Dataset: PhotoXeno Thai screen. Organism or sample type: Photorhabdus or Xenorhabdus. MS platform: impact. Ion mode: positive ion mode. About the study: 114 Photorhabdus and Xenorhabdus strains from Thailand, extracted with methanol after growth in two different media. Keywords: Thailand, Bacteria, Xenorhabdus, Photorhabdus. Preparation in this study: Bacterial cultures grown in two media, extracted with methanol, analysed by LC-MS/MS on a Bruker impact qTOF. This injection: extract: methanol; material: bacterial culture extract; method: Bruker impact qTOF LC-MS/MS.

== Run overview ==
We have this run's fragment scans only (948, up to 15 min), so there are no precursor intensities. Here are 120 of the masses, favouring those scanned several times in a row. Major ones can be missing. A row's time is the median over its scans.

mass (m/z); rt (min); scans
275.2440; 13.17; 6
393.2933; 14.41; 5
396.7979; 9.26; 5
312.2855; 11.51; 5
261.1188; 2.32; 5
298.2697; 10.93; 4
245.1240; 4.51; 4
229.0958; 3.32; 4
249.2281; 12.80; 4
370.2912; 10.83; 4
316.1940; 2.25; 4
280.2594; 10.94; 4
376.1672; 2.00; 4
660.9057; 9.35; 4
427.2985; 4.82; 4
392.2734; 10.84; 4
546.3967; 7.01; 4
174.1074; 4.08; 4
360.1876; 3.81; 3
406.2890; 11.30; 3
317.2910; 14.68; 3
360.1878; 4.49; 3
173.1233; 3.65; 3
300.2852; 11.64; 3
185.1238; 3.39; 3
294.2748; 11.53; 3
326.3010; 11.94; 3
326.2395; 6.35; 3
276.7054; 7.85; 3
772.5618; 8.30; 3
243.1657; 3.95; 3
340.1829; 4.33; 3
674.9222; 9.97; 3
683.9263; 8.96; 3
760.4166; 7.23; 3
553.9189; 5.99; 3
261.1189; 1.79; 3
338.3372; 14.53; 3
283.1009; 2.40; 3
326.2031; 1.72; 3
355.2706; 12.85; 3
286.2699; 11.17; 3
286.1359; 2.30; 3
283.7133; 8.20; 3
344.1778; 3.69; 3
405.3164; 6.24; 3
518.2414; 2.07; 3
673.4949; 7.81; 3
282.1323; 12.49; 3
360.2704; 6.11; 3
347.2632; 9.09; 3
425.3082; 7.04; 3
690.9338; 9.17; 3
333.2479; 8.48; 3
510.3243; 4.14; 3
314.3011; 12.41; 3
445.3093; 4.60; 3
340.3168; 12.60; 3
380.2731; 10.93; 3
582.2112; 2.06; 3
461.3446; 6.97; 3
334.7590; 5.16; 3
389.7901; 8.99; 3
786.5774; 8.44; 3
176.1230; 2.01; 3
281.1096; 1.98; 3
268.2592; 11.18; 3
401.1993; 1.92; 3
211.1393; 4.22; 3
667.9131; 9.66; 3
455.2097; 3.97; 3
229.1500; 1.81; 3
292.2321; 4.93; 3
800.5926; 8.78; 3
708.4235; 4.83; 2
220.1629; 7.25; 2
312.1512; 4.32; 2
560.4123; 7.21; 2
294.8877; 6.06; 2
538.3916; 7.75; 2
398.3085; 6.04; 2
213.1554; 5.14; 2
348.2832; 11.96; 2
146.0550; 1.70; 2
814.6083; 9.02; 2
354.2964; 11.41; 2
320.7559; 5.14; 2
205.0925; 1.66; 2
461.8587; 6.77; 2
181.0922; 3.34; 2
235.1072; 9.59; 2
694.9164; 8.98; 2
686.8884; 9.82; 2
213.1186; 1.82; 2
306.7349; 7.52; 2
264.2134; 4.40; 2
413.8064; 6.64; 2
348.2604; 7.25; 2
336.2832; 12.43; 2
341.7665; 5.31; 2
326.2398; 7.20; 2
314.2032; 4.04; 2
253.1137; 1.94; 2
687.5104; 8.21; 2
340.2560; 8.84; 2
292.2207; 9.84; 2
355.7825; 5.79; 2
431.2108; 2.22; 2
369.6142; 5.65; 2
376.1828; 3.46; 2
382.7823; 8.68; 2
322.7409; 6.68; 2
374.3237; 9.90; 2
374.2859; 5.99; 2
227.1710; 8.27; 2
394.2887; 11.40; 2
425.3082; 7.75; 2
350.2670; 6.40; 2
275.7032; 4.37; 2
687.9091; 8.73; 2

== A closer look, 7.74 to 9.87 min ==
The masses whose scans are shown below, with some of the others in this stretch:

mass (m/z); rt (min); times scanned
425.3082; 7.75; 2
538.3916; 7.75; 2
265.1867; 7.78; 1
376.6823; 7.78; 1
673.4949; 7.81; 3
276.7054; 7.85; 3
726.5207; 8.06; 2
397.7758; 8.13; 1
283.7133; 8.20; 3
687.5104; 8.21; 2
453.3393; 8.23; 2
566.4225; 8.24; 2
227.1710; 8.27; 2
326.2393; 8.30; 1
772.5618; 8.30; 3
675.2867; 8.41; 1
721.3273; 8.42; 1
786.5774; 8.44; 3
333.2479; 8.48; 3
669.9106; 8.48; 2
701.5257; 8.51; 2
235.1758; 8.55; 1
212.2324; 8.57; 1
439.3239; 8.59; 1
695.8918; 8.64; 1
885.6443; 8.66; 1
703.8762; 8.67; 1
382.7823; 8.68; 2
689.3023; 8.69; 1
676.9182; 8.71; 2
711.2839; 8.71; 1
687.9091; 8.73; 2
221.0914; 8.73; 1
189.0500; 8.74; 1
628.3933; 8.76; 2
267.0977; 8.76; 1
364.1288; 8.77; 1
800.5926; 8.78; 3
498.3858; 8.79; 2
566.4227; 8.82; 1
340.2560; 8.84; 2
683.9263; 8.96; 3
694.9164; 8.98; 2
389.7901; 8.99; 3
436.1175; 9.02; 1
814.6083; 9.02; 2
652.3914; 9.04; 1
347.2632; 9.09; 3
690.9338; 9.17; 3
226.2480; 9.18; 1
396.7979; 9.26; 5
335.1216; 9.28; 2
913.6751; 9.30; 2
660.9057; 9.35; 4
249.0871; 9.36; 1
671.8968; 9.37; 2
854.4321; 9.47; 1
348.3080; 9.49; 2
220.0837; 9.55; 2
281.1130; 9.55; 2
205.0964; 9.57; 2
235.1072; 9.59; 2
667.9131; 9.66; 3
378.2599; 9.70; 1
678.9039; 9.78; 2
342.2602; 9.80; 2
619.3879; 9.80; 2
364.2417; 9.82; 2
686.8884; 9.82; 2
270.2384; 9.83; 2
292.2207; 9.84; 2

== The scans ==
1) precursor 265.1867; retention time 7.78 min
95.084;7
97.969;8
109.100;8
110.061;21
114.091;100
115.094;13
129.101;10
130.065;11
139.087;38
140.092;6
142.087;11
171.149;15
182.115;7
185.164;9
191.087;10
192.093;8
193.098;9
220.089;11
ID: Candidate ion formulas, none certain: C15H25N2O2+, score 0.11.

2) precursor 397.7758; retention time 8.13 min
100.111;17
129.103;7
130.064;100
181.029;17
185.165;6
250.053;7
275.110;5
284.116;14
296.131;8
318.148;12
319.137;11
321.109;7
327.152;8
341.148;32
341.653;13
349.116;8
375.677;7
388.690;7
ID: Low-mass fragments fit 100.111 C6H14N+.

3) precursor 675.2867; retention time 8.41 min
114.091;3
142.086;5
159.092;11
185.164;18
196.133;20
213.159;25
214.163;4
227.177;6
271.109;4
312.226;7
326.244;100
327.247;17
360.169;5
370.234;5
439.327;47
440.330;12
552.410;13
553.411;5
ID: Unassigned.

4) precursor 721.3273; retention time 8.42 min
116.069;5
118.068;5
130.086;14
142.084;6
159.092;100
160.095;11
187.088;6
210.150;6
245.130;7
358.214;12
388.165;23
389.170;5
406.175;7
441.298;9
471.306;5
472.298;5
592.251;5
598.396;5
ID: C40H45N6O7+; most likely C40H44N6O7 as [M+H]+. No structure assigned. Class: Carboxylic acids and derivatives. This scan alone may not settle the call.
Peaks:
  m/z 116.069 C5H10NO2+
  m/z 130.086 C6H12NO2+
  m/z 159.092 C10H11N2+

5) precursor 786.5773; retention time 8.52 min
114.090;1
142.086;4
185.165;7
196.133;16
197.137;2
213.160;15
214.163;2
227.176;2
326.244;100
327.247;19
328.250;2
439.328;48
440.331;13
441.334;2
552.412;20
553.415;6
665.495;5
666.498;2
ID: [M+H]+ of C43H75N7O6; a weak lead is CNC(C(=O)NC(C(=O)N(C)C(C(=O)N(C)C(C(=O)N(C)C(C(=O)N(C)C(C(=O)NCCc1ccccc1)C(C)C)C(C)C)C(C)C)C(C)C)C(C)C)C(C)C or something close to it. Class: Carboxylic acids and derivatives.
Peaks:
  m/z 185.165 C10H21N2O+
  m/z 196.133 C11H18NO2+
  m/z 213.160 C11H21N2O2+
Possible structures for C43H75N7O6 [M+H]+ (probability):
  CNC(C(=O)NC(C(=O)N(C)C(C(=O)N(C)C(C(=O)N(C)C(C(=O)N(C)C(C(=O)NCCc1ccccc1)C(C)C)C(C)C)C(C)C)C(C)C)C(C)C)C(C)C, p=0.33
  CC(C)C(N)C(=O)N(C)C(C(=O)N(C)C(C(=O)N(C)C(C(=O)N(C)C(C(=O)N(C)C(C(=O)NCCc1ccccc1)C(C)C)C(C)C)C(C)C)C(C)C)C(C)C (in silico), p=0.04
  none of these, p=0.63

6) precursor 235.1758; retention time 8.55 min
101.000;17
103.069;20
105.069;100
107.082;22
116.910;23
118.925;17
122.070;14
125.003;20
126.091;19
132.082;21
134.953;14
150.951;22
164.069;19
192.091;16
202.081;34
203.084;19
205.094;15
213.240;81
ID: No confident match or formula.

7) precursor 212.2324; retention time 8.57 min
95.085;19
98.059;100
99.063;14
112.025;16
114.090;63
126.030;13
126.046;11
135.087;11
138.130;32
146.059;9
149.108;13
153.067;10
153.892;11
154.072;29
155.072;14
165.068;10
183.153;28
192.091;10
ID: No confident match or formula.

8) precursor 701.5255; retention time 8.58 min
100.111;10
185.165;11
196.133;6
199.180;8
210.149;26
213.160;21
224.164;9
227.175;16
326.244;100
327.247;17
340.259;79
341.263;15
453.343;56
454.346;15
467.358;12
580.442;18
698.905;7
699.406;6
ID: [M+H]+ of C39H68N6O5; probably Rhabdopeptide 700.5, CNC(C(=O)N(C)C(CC(C)C)C(=O)N(C)C(C(=O)N(C)C(C(=O)N(C)C(C(=O)NCCc1ccccc1)C(C)C)C(C)C)C(C)C)C(C)C or a near isomer. Class: Carboxylic acids and derivatives.
Peaks:
  m/z 100.111 C6H14N+
  m/z 185.165 C10H21N2O+
  m/z 196.133 C11H18NO2+
  m/z 199.180 C11H23N2O+
  m/z 210.149 C12H20NO2+
  m/z 213.160 C11H21N2O2+
  m/z 224.164 C13H22NO2+
  m/z 227.175 C12H23N2O2+

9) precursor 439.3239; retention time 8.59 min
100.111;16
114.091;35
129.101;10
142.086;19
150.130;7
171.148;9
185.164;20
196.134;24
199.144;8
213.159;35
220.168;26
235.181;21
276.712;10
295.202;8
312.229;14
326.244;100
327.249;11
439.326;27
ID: Candidate ion formulas, none certain: C23H43N4O4+, score 0.09. Low-mass fragments fit 100.111 C6H14N+.

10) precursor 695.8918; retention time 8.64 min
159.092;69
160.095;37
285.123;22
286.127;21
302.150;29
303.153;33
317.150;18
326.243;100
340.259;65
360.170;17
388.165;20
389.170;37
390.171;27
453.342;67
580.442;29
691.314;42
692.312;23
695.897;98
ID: No annotation.

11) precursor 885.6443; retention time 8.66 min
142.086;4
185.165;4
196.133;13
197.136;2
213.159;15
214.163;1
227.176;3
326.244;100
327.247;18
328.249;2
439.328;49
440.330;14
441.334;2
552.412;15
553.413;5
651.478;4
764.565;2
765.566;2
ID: C48H85N8O7+; most likely C48H84N8O7 as [M+H]+. No structure assigned.
Peaks:
  m/z 185.165 C10H21N2O+
  m/z 196.133 C11H18NO2+
  m/z 213.159 C11H21N2O2+
Possible structures for C48H84N8O7 [M+H]+ (probability):
  CNC(C(=O)NC(C(=O)N(C)C(C(=O)N(C)C(C(=O)NC(C(=O)N(C)C(C(=O)N(C)C(C(=O)NCCc1ccccc1)C(C)C)C(C)C)C(C)C)C(C)C)C(C)C)C(C)C)C(C)C, p=0.19
  CNC(C(=O)NC(C(=O)N(C)C(C(=O)N(C)C(C(=O)N(C)C(C(=O)NC(C(=O)N(C)C(C(=O)NCCc1ccccc1)C(C)C)C(C)C)C(C)C)C(C)C)C(C)C)C(C)C)C(C)C (in silico), p=0.16
  none of these, p=0.65

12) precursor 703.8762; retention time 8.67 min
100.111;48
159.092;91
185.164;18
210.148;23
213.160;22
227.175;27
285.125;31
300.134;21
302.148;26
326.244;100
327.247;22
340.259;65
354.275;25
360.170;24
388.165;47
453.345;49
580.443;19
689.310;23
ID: Low-mass fragments fit 100.111 C6H14N+.

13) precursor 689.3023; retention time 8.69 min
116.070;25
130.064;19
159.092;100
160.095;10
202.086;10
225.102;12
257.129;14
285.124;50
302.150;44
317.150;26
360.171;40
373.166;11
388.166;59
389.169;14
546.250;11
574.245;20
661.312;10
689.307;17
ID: [M+H]+, C39H40N6O6, c12ccccc1c(CC1NC(=O)C(Cc3c[nH]c4ccccc34)NC(=O)C(NC(=O)Cc3ccccc3)C(C)OC(=O)C3CCCN3C1=O)c[nH]2, xeneprotide A [level 2]. Class: Organic acids and derivatives / Peptidomimetics.
Peaks:
  m/z 116.070 C5H10NO2+
  m/z 130.064 C9H8N+ indolylmethyl (quinolinium)
  m/z 159.092 C10H11N2+ tryptophan immonium
  m/z 202.086 C12H12NO2+
  m/z 225.102 C14H13N2O+
  m/z 574.245 C34H32N5O4+ (loss of C5H9NO2)
  m/z 661.312 C38H41N6O5+ (loss of CO)
  m/z 689.307 C39H41N6O6+ precursor

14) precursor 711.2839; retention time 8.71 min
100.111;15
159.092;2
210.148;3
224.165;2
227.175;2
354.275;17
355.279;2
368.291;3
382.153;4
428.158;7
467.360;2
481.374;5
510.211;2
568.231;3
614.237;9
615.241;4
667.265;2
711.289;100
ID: Elutes with scan 13, and the two masses fit one molecule, C39H40N6O6, as [M+H]+ there and [M+Na]+ here. So this ion is probably C39H40N6NaO6+.
Peaks:
  m/z 100.111 C6H14N+
  m/z 159.092 C10H11N2+
  m/z 210.148 C12H20NO2+
  m/z 224.165 C13H22NO2+
  m/z 711.289 C39H40N6NaO6+ precursor

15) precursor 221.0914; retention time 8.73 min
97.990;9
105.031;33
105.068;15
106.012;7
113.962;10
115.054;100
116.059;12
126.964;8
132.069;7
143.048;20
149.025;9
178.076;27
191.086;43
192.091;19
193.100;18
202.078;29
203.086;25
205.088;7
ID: C16H13O+; most likely C16H12O as [M+H]+. No structure assigned.
Peaks:
  m/z 105.031 C7H5O+ (loss of C9H8)
  m/z 105.068 C8H9+ (loss of C8H4O)
  m/z 115.054 C9H7+ (loss of C7H6O)
  m/z 143.048 C10H7O+ (loss of C6H6)
  m/z 191.086 C15H11+ (loss of CH2O)
  m/z 193.100 C15H13+ (loss of CO)
  m/z 203.086 C16H11+ (loss of H2O)
Possible structures for C16H12O [M+H]+ (probability):
  2,5-diphenylfuran, c1ccc(-c2ccc(-c3ccccc3)o2)cc1, p=0.14
  2-benzylidene-3H-inden-1-one, O=C1C(=Cc2ccccc2)Cc2ccccc21, p=0.10
  2,4-diphenylfuran, c1ccc(-c2coc(-c3ccccc3)c2)cc1, p=0.05
  none of these, p=0.71

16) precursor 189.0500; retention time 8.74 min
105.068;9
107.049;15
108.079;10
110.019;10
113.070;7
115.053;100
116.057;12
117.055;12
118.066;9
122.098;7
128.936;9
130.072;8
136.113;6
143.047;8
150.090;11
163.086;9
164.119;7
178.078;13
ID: Unassigned.

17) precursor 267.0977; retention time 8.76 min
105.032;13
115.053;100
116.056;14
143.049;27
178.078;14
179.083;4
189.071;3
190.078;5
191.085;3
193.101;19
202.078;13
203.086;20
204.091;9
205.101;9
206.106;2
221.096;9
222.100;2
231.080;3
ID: Ion formula probably C17H15O3+. This scan alone may not settle the call.
Peaks:
  m/z 105.032 C7H5O+ (loss of C10H10O2)
  m/z 115.053 C9H7+ (loss of C8H8O3)
  m/z 143.049 C10H7O+ (loss of C7H8O2)
  m/z 193.101 C15H13+ (loss of C2H2O3)
  m/z 203.086 C16H11+ (loss of CH2O2 + H2O)
  m/z 205.101 C16H13+ (loss of CH2O3)
  m/z 221.096 C16H13O+ (loss of CH2O2)

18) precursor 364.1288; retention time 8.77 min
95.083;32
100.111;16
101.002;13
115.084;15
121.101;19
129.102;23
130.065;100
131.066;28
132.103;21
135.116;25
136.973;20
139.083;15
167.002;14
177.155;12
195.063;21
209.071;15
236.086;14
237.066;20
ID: Low-mass fragments fit 132.103 C6H14NO2+, 115.084 C5H11N2O+, 100.111 C6H14N+.

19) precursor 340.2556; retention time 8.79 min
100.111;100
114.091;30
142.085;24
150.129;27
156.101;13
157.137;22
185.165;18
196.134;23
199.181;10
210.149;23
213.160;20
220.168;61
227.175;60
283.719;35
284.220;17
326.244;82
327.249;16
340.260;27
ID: Candidate ion formulas, none certain: C18H34N3O3+, score 0.23. Low-mass fragments fit 100.111 C6H14N+.

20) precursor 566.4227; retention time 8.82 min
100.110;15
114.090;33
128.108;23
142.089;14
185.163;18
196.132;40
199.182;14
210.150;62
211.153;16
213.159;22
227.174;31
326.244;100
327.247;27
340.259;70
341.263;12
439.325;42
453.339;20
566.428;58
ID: Ion formula probably C30H56N5O5+.
Peaks:
  m/z 100.110 C6H14N+
  m/z 114.090 C6H12NO+
  m/z 128.108 C7H14NO+
  m/z 185.163 C10H21N2O+
  m/z 196.132 C11H18NO2+
  m/z 210.150 C12H20NO2+
  m/z 213.159 C11H21N2O2+
  m/z 227.174 C12H23N2O2+
  m/z 326.244 C17H32N3O3+
  m/z 340.259 C18H34N3O3+
  m/z 453.339 C24H45N4O4+ (loss of C6H11NO)
  m/z 566.428 C30H56N5O5+ precursor

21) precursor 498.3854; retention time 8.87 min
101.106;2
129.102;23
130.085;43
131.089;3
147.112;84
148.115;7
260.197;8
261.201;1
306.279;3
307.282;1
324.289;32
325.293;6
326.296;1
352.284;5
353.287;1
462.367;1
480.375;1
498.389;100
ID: C27H52N3O5+; most likely C27H51N3O5 as [M+H]+. No structure assigned.
Peaks:
  m/z 130.085 C6H12NO2+
  m/z 147.112 C6H15N2O2+
  m/z 324.289 C20H38NO2+ (loss of C7H14N2O3)
  m/z 352.284 C21H38NO3+ (loss of C6H14N2O2)
  m/z 498.389 C27H52N3O5+ precursor

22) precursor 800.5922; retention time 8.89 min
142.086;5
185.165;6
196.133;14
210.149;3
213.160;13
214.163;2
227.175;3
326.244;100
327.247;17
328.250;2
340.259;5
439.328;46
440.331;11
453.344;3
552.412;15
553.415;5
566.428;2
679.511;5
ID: C44H78N7O6+; most likely C44H77N7O6 as [M+H]+. No structure assigned. Class: Carboxylic acids and derivatives.
Peaks:
  m/z 142.086 C7H12NO2+
  m/z 185.165 C10H21N2O+
  m/z 196.133 C11H18NO2+
  m/z 213.160 C11H21N2O2+
Possible structures for C44H77N7O6 [M+H]+ (probability):
  CNC(C(=O)NC(C(=O)N(C)C(C(=O)N(C)C(C(=O)N(C)C(C(=O)N(C)C(CC(C)C)C(=O)NCCc1ccccc1)C(C)C)C(C)C)C(C)C)C(C)C)C(C)C (in silico), p=0.12
  Rhabdopeptide 5, CNC(CC(C)C)C(=O)N(C)C(C(=O)NC(C(=O)N(C)C(C(=O)N(C)C(C(=O)N(C)C(C(=O)NCCc1ccccc1)C(C)C)C(C)C)C(C)C)C(C)C)C(C)C, p=0.06
  none of these, p=0.82

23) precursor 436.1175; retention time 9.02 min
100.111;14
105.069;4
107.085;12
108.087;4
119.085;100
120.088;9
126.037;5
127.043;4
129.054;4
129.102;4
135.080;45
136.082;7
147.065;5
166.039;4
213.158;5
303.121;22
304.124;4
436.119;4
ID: Candidate ion formulas, none certain: C19H22N3O7S+, score 0.28. Low-mass fragments fit 100.111 C6H14N+.

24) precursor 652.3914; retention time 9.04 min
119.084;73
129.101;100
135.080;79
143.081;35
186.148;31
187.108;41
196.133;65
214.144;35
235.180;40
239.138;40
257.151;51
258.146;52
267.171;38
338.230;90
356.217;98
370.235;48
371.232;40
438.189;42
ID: Unknown.

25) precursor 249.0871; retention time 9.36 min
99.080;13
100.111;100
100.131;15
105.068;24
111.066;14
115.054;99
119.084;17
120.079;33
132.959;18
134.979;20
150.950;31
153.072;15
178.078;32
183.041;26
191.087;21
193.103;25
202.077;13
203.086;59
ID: Low-mass fragments fit 100.111 C6H14N+.

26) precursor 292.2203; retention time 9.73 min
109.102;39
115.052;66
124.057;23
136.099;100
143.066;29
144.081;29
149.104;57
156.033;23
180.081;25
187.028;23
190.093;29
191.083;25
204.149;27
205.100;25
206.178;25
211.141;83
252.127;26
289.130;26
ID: Candidate ion formulas, none certain: C13H30N3O4+, score 0.09.

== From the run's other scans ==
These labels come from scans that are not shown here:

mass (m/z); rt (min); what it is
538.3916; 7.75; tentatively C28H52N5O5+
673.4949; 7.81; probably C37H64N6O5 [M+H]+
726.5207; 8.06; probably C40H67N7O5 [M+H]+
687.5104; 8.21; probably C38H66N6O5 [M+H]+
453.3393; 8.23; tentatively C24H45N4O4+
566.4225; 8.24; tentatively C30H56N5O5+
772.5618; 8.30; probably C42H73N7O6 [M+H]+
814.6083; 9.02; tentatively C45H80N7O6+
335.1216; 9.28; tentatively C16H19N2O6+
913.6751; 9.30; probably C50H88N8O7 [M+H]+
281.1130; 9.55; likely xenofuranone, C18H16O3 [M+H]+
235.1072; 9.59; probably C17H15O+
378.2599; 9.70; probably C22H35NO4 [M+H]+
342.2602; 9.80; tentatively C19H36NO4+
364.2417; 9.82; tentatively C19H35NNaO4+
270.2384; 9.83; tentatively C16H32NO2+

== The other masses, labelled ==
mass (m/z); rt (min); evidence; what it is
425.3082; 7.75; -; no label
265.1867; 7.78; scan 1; no label
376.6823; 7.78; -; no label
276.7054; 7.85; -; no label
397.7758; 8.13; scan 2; no label
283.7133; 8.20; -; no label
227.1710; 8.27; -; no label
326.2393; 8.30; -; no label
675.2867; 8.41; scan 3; no label
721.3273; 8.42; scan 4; probably C40H44N6O7 [M+H]+
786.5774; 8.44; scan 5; tentatively CNC(C(=O)NC(C(=O)N(C)C(C(=O)N(C)C(C(=O)N(C)C(C(=O)N(C)C(C(=O)NCCc1ccccc1)C(C)C)C(C)C)C(C)C)C(C)C)C(C)C)C(C)C or an isomer, C43H75N7O6 [M+H]+
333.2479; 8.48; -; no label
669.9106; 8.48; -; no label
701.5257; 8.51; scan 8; likely Rhabdopeptide 700.5 or an isomer, C39H68N6O5 [M+H]+
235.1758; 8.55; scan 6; no label
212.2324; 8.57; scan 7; no label
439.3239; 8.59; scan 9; no label
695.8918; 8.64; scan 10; no label
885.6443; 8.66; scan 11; probably C48H84N8O7 [M+H]+
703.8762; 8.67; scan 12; no label
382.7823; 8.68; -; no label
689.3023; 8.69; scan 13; putatively xeneprotide A, C39H40N6O6 [M+H]+
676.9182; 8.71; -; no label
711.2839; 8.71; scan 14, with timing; probably [M+Na]+ of the molecule that gives 689.3023 (putatively xeneprotide A)
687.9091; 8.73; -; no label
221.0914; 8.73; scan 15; probably C16H12O [M+H]+
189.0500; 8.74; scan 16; no label
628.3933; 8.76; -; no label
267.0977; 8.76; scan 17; tentatively C17H15O3+
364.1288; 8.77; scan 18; no label
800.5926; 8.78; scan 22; probably C44H77N7O6 [M+H]+
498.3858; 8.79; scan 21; probably C27H51N3O5 [M+H]+
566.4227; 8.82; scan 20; tentatively C30H56N5O5+
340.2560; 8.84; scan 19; no label
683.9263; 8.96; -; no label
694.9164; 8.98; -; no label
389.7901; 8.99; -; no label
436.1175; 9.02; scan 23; no label
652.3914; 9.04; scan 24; no label
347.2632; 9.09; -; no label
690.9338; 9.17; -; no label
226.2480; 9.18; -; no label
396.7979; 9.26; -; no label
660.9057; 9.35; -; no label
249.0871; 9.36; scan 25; no label
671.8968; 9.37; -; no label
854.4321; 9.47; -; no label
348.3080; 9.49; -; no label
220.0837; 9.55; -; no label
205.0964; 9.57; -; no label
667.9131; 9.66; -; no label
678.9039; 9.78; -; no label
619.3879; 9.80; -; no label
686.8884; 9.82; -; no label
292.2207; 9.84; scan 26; no label

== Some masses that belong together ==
- At 8.69 min, 2 masses probably come from one molecule, putatively xeneprotide A (C39H40N6O6): 689.3023 [M+H]+ and 711.2839 [M+Na]+.